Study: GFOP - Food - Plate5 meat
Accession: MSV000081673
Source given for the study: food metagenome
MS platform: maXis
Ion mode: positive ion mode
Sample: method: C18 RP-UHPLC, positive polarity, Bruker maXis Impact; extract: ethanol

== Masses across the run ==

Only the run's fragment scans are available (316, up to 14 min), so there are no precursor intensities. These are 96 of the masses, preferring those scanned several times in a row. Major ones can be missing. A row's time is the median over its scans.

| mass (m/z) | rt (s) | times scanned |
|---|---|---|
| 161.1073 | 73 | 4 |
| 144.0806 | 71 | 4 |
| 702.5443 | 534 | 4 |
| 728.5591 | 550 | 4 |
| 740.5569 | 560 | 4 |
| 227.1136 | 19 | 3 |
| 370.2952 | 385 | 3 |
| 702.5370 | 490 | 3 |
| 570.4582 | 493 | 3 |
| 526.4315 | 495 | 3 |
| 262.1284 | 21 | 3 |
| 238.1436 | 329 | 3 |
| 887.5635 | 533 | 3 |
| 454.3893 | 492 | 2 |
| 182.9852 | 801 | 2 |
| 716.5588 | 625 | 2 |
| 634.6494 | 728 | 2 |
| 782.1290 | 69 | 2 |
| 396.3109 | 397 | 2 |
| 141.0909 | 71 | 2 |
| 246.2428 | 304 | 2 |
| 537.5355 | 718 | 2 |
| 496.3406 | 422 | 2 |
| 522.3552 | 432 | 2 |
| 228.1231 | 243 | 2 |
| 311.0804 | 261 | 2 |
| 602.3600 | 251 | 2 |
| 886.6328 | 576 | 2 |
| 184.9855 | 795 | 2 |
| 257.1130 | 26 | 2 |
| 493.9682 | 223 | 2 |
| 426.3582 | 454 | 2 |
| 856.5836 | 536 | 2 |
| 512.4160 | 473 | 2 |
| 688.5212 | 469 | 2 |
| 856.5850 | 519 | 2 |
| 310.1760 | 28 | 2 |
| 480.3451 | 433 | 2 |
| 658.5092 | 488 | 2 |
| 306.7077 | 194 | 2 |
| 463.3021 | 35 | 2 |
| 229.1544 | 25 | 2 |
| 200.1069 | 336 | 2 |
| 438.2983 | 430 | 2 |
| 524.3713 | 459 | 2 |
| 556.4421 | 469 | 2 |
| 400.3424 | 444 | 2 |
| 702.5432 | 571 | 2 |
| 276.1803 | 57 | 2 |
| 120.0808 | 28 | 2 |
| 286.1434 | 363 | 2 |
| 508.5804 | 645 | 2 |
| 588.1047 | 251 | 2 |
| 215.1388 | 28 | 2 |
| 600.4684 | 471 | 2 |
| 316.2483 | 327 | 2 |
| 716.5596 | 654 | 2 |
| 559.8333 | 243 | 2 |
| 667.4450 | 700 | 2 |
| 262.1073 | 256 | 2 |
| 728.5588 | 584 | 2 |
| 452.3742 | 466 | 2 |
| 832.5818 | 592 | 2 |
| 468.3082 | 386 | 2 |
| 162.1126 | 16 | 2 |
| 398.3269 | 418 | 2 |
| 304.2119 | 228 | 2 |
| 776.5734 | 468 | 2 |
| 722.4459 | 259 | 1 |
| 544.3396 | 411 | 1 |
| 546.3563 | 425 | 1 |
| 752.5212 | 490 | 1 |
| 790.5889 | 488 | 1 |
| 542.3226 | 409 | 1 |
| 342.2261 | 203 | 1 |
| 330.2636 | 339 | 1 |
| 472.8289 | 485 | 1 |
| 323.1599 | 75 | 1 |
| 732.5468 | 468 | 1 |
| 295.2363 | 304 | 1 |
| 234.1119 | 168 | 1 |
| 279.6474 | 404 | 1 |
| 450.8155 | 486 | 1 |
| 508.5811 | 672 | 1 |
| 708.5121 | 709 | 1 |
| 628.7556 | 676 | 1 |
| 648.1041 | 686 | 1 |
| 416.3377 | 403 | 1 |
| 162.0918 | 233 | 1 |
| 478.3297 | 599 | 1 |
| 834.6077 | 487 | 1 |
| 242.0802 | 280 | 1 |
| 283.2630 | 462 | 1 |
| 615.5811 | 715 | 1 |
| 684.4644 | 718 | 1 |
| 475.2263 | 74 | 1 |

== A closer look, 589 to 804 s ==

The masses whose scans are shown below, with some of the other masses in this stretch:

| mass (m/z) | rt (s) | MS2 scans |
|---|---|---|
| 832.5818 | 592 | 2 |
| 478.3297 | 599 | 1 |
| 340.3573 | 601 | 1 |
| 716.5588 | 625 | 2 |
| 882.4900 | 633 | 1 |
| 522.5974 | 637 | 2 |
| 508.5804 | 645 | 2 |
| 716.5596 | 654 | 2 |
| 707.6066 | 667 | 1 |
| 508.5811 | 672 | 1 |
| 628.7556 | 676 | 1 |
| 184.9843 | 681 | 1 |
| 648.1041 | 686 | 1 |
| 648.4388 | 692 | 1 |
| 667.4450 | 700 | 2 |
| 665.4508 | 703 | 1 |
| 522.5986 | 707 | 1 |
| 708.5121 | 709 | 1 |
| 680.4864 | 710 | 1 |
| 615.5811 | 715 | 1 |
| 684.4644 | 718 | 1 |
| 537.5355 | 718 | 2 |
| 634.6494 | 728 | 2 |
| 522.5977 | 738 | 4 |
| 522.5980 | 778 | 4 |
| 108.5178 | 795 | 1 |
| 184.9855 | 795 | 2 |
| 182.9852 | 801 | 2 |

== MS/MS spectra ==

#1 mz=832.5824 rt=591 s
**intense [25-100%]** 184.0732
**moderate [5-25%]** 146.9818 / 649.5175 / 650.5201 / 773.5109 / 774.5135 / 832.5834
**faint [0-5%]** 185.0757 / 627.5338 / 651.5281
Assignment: Best ion formula, uncertain: C46H84NNaO8P+. (p = 0.61).
Peaks: 832.5834 C46H84NNaO8P+ precursor; 773.5109 C43H75NaO8P+ (C3H9N lost); 146.9818 C2H5NaO4P+

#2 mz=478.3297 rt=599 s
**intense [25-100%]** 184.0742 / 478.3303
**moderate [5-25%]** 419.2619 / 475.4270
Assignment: Composition C24H49NO6P+; not identified further.

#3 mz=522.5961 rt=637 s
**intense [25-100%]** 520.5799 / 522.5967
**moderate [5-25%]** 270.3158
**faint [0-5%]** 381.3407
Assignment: Composition C36H76N+; not identified further.

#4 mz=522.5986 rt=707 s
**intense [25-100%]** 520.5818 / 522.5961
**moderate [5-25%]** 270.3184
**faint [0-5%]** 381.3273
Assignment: Composition C36H76N+; not identified further.

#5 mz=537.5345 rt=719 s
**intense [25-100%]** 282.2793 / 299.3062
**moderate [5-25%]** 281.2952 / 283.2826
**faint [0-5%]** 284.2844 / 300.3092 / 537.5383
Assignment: [M+H]+ of C34H68N2O2; a weak lead is N-[2-(hexadecanoylamino)ethyl]hexadecanamide, CCCCCCCCCCCCCCCC(=O)NCCNC(=O)CCCCCCCCCCCCCCC or something close to it. (p = 0.68).
Peaks: 537.5383 C34H69N2O2+ precursor; 299.3062 C18H39N2O+; 282.2793 C18H36NO+; 281.2952 C18H37N2+

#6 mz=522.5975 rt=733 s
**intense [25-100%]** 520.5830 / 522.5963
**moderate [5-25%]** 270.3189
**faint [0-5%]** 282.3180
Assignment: Composition C36H76N+; not identified further.

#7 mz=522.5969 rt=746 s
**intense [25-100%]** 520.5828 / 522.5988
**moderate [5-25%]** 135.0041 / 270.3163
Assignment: Composition C36H76N+; not identified further.

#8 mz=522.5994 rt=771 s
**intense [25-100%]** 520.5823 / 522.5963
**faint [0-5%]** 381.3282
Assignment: Best ion formula, uncertain: C36H76N+.

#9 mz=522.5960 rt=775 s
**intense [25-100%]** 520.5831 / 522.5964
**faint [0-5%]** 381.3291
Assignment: Best ion formula, uncertain: C36H76N+.

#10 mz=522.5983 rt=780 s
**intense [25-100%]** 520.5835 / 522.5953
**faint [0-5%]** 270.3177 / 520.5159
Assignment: Best ion formula, uncertain: C36H76N+.

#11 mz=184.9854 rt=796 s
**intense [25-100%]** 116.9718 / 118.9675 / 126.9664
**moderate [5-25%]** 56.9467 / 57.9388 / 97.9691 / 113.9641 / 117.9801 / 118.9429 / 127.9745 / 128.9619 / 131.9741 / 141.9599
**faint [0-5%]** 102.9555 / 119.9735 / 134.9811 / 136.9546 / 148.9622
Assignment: Likely inorganic or metal-containing ion. (p = 0.80)

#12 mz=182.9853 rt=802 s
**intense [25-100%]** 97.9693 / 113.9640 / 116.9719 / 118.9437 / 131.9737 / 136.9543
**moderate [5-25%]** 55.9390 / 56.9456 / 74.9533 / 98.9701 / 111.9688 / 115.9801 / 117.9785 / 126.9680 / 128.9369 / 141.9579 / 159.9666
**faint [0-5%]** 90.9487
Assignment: Likely inorganic or metal-containing ion. (p = 0.80)

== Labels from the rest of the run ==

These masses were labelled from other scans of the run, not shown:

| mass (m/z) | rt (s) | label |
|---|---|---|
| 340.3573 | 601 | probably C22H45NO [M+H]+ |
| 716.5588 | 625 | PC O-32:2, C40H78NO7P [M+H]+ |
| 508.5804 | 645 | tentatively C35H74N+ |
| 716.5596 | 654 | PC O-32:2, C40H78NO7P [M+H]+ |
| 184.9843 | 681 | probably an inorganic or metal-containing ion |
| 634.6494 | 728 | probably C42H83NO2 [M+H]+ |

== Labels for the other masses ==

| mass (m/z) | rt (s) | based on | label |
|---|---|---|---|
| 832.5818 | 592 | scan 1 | tentatively C46H84NNaO8P+ |
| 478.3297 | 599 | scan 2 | probably C24H49NO6P+ |
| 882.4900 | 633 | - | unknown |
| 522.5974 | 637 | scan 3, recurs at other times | probably C36H76N+ (perhaps background, or a peak's tail) |
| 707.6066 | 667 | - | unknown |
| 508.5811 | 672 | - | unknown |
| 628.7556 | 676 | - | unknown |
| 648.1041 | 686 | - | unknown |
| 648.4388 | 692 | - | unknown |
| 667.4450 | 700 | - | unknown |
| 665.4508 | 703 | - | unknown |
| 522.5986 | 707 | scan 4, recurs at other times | probably C36H76N+ (perhaps background, or a peak's tail) |
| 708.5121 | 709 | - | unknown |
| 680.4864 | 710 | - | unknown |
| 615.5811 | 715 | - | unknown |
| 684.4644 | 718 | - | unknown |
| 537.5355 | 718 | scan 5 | tentatively N-[2-(hexadecanoylamino)ethyl]hexadecanamide or an isomer, C34H68N2O2 [M+H]+, usually a lab contaminant |
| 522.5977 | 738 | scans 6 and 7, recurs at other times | probably C36H76N+ (perhaps background, or a peak's tail) |
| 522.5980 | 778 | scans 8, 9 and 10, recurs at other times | tentatively C36H76N+ (perhaps background, or a peak's tail) |
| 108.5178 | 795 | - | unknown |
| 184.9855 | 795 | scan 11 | probably an inorganic or metal-containing ion |
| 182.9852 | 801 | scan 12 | probably an inorganic or metal-containing ion |